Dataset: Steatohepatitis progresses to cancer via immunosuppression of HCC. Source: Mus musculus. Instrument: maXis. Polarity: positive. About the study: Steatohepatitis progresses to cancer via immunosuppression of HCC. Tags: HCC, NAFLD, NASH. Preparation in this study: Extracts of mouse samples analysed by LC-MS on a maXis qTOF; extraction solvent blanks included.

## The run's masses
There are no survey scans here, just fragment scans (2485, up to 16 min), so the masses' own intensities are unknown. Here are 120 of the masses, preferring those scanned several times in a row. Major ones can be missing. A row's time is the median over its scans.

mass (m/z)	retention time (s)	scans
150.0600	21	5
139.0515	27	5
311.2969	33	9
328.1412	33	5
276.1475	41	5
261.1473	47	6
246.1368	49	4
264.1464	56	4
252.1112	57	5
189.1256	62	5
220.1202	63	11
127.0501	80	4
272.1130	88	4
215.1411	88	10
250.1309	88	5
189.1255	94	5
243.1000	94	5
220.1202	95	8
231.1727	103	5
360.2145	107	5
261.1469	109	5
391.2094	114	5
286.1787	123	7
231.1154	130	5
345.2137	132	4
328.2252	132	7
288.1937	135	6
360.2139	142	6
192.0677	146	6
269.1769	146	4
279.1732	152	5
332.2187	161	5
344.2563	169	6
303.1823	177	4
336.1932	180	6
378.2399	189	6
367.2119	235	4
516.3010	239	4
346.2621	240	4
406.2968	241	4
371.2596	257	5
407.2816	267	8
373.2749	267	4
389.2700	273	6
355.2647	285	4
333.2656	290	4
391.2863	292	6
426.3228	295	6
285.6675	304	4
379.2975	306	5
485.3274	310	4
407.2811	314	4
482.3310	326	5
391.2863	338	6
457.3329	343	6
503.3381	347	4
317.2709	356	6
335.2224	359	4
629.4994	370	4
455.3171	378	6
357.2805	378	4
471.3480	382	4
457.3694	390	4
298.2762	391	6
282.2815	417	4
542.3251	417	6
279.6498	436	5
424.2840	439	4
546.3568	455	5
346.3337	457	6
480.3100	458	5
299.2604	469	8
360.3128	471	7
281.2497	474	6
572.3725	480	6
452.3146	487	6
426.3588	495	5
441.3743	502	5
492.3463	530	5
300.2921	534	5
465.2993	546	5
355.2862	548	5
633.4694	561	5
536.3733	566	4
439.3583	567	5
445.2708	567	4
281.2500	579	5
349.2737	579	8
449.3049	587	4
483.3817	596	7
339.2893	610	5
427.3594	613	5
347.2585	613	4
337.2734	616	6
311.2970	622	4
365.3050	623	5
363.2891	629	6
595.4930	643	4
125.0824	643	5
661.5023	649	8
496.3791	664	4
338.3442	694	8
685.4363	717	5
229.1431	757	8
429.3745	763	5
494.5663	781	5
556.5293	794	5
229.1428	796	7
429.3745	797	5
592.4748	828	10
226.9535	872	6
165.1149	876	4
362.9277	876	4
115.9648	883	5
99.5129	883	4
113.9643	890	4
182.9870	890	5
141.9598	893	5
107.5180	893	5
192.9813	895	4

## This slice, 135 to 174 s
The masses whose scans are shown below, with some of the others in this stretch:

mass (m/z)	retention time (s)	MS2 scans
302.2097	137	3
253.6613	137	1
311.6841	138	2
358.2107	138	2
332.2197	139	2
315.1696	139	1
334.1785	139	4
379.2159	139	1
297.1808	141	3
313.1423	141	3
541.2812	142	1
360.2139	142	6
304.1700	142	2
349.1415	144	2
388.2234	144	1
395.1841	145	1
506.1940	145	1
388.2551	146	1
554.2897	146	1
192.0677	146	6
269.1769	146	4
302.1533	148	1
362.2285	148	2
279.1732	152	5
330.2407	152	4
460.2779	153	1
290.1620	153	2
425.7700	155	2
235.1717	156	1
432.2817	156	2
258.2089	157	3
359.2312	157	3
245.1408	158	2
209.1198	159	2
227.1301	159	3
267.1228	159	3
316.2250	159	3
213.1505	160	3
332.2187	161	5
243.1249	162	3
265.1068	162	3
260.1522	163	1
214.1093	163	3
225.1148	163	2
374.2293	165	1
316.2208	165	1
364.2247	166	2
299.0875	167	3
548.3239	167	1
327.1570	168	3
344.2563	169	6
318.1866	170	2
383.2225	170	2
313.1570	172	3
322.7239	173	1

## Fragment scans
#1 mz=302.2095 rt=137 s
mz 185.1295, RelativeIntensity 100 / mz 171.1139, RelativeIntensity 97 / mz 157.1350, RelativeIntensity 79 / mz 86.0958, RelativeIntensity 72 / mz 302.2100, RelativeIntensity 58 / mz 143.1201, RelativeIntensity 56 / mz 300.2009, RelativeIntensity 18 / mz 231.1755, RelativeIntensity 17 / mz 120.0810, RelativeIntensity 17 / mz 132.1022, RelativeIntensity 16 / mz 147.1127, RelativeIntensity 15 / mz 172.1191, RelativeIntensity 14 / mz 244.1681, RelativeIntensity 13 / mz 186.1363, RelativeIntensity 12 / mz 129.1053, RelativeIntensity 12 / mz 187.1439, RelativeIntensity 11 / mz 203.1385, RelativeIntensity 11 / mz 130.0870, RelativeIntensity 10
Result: Likely formula C14H27N3O4 ([M+H]+, ion C14H28N3O4+). Estimated probability 0.96.
Annotated peaks:
  302.2100 C14H28N3O4+ precursor
  187.1439 C9H19N2O2+
  185.1295 C9H17N2O2+
  171.1139 C8H15N2O2+
  157.1350 C8H17N2O+
  147.1127 C6H15N2O2+
  132.1022 C6H14NO2+
  130.0870 C6H12NO2+
  120.0810 C8H10N+
  86.0958 C5H12N+
Ranked candidates for C14H27N3O4 [M+H]+:
  Ala-Leu-Val, CC(C)CC(NC(=O)C(C)N)C(=O)NC(C(=O)O)C(C)C 0.17
  Ala-Ile-Val, CCC(C)C(NC(=O)C(C)N)C(=O)NC(C(=O)O)C(C)C 0.09
  Ala-Val-Leu, CC(C)CC(NC(=O)C(NC(=O)C(C)N)C(C)C)C(=O)O 0.03
  something else 0.71

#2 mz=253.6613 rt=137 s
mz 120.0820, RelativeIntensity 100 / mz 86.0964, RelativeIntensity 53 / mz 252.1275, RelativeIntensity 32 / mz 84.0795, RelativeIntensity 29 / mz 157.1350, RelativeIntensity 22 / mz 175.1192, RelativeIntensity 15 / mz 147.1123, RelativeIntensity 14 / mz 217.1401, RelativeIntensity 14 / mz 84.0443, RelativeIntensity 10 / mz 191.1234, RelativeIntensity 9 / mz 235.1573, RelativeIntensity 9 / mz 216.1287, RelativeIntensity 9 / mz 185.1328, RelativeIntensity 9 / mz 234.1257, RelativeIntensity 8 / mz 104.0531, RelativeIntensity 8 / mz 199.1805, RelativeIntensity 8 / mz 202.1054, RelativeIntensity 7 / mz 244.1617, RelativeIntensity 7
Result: Unknown.

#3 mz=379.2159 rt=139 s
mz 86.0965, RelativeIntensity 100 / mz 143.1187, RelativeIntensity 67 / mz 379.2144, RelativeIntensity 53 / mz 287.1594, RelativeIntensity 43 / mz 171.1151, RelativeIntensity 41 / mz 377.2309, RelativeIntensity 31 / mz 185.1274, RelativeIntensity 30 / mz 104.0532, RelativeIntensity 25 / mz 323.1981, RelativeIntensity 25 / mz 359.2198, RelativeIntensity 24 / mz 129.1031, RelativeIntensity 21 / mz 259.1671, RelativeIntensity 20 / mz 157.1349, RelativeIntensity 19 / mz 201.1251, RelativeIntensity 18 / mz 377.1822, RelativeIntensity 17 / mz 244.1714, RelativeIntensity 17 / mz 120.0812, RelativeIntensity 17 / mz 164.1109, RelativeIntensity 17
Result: Low-mass fragments fit 157.1349 C8H17N2O+, 143.1187 C7H15N2O+, 129.1031 C6H13N2O+, 120.0812 C8H10N+, 86.0965 C5H12N+.

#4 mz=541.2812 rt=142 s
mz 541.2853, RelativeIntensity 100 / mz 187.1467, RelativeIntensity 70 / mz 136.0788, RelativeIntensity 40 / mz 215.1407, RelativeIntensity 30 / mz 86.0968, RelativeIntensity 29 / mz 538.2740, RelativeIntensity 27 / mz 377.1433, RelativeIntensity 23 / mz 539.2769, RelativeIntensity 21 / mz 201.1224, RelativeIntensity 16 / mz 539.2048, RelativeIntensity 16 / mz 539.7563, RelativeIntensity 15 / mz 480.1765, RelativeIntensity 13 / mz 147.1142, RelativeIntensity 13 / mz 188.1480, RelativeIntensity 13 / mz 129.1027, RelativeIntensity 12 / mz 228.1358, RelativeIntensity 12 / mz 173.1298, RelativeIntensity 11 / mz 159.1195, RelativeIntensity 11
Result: Low-mass fragments fit 86.0968 C5H12N+.

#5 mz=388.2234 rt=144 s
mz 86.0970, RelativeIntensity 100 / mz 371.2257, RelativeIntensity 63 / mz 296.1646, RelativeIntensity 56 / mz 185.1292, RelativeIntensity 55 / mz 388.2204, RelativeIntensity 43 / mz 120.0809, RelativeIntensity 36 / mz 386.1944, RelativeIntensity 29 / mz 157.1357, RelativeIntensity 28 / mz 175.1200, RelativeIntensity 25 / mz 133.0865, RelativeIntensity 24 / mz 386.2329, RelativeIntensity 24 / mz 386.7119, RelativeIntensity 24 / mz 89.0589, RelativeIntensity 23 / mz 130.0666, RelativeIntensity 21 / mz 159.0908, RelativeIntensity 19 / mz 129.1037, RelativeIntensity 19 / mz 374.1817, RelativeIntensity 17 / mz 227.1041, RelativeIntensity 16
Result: Low-mass fragments fit 133.0865 C6H13O3+, 120.0809 C8H10N+, 86.0970 C5H12N+.

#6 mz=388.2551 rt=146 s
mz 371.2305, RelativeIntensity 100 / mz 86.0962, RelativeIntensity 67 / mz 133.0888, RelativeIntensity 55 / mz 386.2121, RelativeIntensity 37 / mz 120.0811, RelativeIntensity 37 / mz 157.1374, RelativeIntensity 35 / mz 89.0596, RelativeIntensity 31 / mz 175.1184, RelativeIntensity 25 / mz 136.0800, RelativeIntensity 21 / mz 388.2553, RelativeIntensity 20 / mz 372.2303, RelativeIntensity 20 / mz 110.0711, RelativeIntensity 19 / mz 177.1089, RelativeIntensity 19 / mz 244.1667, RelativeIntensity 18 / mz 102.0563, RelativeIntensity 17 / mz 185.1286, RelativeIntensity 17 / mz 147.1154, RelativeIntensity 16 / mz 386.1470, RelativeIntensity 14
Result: Tentative composition C16H38NO9+. This scan alone may not settle the call.

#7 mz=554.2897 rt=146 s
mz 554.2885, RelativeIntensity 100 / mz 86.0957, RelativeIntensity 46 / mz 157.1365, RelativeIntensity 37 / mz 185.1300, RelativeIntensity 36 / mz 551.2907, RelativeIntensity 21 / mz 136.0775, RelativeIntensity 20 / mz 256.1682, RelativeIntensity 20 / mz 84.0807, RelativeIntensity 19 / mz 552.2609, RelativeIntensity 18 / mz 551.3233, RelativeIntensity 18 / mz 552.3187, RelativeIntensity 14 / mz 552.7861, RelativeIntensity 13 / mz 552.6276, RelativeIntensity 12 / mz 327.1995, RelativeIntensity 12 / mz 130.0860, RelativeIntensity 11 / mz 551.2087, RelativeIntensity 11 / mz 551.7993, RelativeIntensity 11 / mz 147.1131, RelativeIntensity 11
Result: Low-mass fragments fit 147.1131 C6H15N2O2+, 84.0807 C5H10N+.

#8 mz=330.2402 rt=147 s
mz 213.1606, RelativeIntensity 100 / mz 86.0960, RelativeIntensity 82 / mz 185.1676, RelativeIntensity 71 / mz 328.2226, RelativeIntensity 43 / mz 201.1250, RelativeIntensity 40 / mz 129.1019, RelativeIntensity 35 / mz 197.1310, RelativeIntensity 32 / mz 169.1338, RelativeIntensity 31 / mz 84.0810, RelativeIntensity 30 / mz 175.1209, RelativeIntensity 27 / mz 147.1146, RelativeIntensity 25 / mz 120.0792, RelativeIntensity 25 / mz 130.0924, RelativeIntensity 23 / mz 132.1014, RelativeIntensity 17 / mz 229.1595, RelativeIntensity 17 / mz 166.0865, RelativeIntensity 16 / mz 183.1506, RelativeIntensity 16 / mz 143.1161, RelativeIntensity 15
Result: Likely formula C16H31N3O4 ([M+H]+, ion C16H32N3O4+). Estimated probability 0.91.
Annotated peaks:
  229.1595 C14H19N3+•
  213.1606 C11H21N2O2+
  201.1250 C9H17N2O3+
  183.1506 C10H19N2O+
  169.1338 C9H17N2O+
  166.0865 C9H12NO2+
  129.1019 C6H13N2O+
  86.0960 C5H12N+
  84.0810 C5H10N+
Ranked candidates for C16H31N3O4 [M+H]+:
  Ile-Val-Val, CCC(C)C(N)C(=O)NC(C(=O)NC(C(=O)O)C(C)C)C(C)C 0.07
  Leu-Val-Val, CC(C)CC(N)C(=O)NC(C(=O)NC(C(=O)O)C(C)C)C(C)C 0.06
  something else 0.87

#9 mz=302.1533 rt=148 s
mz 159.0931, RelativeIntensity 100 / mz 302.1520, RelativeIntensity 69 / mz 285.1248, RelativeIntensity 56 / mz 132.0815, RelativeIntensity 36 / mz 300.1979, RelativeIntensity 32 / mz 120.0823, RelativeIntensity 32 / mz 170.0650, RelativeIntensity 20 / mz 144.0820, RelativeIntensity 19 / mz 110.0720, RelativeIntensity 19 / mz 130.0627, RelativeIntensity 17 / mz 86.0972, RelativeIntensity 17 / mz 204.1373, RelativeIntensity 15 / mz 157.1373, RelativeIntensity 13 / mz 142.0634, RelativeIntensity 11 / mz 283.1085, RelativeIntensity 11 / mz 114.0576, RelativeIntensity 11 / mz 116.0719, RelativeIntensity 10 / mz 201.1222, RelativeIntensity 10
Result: Low-mass fragments fit 144.0820 C10H10N+, 132.0815 C9H10N+, 116.0719 C5H10NO2+, 86.0972 C5H12N+. Tentative formulas, best first: C14H25NO4P+, score 0.48.

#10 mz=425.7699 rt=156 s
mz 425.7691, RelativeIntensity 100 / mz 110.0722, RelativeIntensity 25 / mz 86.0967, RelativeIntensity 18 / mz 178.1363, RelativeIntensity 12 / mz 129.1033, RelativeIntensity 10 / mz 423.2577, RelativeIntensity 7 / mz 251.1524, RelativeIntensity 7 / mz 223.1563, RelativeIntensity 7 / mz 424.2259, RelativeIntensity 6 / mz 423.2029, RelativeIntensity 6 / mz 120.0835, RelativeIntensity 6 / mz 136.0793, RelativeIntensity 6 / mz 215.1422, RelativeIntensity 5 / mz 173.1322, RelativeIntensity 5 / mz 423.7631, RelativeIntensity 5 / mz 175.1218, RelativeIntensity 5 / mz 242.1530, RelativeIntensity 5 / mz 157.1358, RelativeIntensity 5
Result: Low-mass fragments fit 129.1033 C6H13N2O+, 86.0967 C5H12N+.

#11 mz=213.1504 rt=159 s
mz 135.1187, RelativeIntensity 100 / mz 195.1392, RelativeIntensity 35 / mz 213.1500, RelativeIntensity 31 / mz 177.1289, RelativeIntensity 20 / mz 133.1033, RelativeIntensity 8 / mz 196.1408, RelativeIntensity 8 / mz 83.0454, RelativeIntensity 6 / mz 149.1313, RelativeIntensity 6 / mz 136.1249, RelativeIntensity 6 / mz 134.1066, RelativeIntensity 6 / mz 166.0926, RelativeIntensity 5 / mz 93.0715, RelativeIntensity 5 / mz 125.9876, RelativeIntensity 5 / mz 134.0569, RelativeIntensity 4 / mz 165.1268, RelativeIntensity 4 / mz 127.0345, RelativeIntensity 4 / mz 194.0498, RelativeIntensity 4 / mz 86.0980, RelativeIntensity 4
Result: Tentative composition C12H21O3+. This scan alone may not settle the call. Much of the strong signal is not assigned to this ion.

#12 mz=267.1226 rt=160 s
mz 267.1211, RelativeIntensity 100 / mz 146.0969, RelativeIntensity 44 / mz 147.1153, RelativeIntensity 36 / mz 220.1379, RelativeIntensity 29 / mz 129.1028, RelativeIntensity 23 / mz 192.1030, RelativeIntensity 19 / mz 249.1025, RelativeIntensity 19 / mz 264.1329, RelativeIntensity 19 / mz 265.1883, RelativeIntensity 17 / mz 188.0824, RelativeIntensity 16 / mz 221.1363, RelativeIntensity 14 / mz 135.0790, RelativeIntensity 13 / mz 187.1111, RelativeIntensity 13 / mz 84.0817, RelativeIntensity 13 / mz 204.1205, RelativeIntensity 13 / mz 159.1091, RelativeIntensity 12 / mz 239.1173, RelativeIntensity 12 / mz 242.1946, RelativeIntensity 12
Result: Mass differences fit C5H8O4 to 135.0790. Low-mass fragments fit 146.0969 C10H12N+, 129.1028 C6H13N2O+, 84.0817 C5H10N+.

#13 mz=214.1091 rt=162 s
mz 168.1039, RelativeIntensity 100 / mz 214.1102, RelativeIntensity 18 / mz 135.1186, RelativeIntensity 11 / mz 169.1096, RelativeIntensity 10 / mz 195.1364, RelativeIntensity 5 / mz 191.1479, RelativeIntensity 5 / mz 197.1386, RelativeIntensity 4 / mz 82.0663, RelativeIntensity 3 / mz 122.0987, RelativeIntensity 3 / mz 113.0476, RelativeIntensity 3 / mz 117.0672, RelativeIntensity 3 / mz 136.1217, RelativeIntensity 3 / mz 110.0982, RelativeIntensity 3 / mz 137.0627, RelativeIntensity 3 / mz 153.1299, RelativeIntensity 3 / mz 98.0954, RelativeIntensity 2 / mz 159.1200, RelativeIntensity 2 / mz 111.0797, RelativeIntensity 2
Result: Ion formula C10H16NO4+; adduct and structure open. This scan alone may not settle the call.

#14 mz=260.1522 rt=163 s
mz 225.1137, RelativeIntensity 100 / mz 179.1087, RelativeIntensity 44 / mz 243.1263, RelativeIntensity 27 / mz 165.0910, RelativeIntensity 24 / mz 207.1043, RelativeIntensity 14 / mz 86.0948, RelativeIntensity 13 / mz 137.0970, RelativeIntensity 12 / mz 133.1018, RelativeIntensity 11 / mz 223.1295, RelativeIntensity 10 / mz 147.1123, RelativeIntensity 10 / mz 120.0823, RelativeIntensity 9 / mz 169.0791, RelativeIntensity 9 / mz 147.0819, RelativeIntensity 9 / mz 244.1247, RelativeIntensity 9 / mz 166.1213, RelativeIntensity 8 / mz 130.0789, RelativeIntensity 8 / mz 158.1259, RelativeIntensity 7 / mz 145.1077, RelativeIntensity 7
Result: Mass differences fit NH3 to 243.1263. Low-mass fragments fit 137.0970 C9H13O+.

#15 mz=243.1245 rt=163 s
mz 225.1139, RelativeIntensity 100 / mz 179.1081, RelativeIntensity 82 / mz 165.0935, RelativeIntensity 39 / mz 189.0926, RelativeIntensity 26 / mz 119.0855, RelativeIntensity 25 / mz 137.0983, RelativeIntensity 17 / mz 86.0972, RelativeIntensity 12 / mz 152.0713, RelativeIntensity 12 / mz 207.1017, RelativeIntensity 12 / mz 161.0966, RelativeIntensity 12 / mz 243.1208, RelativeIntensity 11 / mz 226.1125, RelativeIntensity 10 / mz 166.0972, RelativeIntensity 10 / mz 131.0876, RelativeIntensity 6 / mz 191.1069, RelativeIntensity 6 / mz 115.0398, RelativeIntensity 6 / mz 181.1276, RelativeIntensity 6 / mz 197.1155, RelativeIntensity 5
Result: Mass differences fit H2O to 225.1139, 3 H2O to 189.0926, CH2O2 + H2O to 179.1081. Low-mass fragments fit 119.0855 C9H11+, 115.0398 C5H7O3+.

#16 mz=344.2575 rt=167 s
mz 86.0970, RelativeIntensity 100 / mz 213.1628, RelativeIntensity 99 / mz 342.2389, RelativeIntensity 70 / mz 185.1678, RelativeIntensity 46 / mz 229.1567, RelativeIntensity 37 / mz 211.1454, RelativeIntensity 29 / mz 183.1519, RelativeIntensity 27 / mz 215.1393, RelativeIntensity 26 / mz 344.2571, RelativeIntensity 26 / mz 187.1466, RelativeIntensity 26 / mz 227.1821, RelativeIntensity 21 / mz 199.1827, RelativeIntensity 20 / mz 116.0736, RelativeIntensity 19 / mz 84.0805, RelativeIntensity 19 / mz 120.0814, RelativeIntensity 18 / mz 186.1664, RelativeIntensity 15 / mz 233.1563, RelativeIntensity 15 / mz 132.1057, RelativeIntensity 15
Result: Tentative composition C17H34N3O4+. This scan alone may not settle the call.

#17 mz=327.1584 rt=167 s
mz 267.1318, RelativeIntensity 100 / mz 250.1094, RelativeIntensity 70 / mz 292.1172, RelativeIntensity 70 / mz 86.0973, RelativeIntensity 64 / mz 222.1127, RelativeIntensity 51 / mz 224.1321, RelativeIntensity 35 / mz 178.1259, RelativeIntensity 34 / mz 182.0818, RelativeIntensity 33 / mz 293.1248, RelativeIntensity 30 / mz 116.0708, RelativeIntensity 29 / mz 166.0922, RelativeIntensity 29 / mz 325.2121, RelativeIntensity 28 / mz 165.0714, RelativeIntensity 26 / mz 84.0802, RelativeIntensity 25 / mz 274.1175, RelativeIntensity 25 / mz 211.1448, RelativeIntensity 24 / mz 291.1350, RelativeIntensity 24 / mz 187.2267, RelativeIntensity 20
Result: Low-mass fragments fit 116.0708 C5H10NO2+, 86.0973 C5H12N+, 84.0802 C5H10N+.

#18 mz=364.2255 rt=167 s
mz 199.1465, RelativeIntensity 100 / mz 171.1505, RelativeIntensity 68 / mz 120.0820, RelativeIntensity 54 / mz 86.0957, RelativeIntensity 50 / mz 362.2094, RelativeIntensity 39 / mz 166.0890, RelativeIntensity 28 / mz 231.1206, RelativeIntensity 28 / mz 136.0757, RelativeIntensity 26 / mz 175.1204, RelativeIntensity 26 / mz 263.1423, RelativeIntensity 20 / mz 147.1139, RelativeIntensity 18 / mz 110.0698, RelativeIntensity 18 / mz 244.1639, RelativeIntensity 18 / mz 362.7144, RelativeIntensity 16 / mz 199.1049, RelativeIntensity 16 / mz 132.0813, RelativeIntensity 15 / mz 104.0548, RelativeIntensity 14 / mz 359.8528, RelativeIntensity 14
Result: Low-mass fragments fit 171.1505 C9H19N2O+, 132.0813 C9H10N+, 120.0820 C8H10N+.

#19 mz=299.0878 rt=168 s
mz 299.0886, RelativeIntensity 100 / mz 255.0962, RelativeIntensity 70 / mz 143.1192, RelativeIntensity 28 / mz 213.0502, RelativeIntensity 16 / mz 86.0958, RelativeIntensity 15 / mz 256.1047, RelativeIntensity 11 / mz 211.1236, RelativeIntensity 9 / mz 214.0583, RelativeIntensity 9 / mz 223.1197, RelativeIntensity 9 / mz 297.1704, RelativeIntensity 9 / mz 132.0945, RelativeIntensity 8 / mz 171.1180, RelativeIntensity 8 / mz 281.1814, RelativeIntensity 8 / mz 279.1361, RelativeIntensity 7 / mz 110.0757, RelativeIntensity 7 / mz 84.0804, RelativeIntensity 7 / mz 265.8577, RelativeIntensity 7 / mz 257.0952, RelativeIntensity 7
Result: Low-mass fragments fit 143.1192 C7H15N2O+, 86.0958 C5H12N+, 84.0804 C5H10N+.

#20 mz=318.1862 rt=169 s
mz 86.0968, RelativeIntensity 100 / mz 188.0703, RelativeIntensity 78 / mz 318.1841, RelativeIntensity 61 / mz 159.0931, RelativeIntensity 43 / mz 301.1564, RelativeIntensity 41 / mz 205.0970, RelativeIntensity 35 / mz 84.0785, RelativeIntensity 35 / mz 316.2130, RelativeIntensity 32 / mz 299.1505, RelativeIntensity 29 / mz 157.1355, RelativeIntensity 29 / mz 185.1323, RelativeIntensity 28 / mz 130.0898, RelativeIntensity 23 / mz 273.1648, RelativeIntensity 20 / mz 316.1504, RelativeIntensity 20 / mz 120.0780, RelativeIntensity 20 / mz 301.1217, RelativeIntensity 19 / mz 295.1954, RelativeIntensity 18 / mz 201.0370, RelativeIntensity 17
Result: Mass differences fit CH3NO to 273.1648. Low-mass fragments fit 86.0968 C5H12N+.

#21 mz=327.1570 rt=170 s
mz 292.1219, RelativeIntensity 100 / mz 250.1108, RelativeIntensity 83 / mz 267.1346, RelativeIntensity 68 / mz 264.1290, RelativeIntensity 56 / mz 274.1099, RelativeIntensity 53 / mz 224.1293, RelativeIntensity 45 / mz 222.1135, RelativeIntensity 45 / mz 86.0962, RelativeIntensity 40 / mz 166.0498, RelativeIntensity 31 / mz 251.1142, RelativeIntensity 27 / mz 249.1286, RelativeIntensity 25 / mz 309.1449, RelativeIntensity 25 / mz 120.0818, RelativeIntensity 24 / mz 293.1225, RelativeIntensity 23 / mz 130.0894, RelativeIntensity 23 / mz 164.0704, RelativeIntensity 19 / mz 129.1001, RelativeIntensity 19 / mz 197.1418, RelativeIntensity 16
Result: Tentative composition C15H23N2O6+.

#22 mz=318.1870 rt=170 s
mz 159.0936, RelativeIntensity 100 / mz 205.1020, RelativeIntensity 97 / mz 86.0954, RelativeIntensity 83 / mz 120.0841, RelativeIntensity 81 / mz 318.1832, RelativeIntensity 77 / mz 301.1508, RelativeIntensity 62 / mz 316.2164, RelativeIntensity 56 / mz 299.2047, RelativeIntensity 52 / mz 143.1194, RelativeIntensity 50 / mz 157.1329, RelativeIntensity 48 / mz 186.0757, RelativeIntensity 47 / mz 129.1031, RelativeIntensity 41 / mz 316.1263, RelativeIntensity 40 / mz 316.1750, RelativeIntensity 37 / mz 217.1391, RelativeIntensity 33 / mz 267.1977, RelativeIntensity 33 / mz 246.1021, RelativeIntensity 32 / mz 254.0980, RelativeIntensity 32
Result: Low-mass fragments fit 129.1031 C6H13N2O+.

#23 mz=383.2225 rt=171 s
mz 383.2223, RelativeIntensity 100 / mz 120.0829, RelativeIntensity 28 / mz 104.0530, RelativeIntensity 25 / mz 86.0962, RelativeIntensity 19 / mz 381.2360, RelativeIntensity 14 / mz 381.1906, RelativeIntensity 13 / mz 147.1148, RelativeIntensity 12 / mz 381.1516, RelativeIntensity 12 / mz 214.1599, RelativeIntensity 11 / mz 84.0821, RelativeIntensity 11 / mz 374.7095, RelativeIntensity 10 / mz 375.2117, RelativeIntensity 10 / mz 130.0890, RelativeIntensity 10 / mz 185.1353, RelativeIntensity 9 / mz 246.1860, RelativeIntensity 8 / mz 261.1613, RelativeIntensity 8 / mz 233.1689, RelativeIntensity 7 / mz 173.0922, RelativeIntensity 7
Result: Low-mass fragments fit 173.0922 C7H13N2O3+, 86.0962 C5H12N+.

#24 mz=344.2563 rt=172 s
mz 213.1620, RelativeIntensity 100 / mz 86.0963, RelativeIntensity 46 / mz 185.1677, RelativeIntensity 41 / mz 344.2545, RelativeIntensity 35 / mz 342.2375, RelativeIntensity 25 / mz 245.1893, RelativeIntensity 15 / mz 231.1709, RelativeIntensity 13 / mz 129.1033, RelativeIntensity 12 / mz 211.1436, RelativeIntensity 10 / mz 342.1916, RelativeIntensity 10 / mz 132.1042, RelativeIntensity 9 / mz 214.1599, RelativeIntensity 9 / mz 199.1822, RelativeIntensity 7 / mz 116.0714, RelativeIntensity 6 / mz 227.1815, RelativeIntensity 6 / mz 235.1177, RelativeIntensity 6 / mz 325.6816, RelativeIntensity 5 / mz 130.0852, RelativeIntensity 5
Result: Ion formula C17H34N3O4+; adduct and structure open. This scan alone may not settle the call.

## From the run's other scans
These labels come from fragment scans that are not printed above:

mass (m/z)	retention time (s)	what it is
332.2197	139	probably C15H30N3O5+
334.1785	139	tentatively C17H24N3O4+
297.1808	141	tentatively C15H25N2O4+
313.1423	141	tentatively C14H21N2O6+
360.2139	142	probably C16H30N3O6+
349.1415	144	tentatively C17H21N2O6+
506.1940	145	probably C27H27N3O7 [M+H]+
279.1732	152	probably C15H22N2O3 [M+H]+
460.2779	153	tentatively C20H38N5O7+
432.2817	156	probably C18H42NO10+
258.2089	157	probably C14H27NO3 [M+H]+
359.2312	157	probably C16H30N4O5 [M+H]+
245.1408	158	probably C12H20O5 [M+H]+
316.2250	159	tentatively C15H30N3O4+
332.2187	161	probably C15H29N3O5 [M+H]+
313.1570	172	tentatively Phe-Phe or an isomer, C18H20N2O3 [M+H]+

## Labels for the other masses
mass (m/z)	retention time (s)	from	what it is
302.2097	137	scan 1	probably C14H27N3O4 [M+H]+
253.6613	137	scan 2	unknown
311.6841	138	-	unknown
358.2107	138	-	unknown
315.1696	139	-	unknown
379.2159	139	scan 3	unknown
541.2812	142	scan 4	unknown
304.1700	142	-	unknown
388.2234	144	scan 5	unknown
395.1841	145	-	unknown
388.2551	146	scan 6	tentatively C16H38NO9+
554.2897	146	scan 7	unknown
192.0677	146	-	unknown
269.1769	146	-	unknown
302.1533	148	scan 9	unknown
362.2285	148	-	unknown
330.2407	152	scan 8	probably C16H31N3O4 [M+H]+
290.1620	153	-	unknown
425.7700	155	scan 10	unknown
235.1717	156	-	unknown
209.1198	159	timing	probably [M+H-2H2O]+ of the molecule that gives 245.1408 (C12H20O5)
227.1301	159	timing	probably [M+H-H2O]+ of the molecule that gives 245.1408 (C12H20O5)
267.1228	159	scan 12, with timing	probably [M+Na]+ of the molecule that gives 245.1408 (C12H20O5)
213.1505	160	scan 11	tentatively C12H21O3+ (the spectrum may be mixed)
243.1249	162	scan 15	unknown
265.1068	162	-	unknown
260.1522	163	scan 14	unknown
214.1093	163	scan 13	probably C10H16NO4+
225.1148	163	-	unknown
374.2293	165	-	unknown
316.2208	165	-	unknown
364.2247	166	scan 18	unknown
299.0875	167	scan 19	unknown
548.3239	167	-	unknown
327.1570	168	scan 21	tentatively C15H23N2O6+
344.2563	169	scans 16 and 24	tentatively C17H34N3O4+
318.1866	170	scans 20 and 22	unknown
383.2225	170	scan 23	unknown
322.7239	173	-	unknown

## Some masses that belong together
- At 158 s, 4 masses probably come from one molecule, C12H20O5: 245.1408 [M+H]+, 267.1228 [M+Na]+, 227.1301 [M+H-H2O]+ and 209.1198 [M+H-2H2O]+.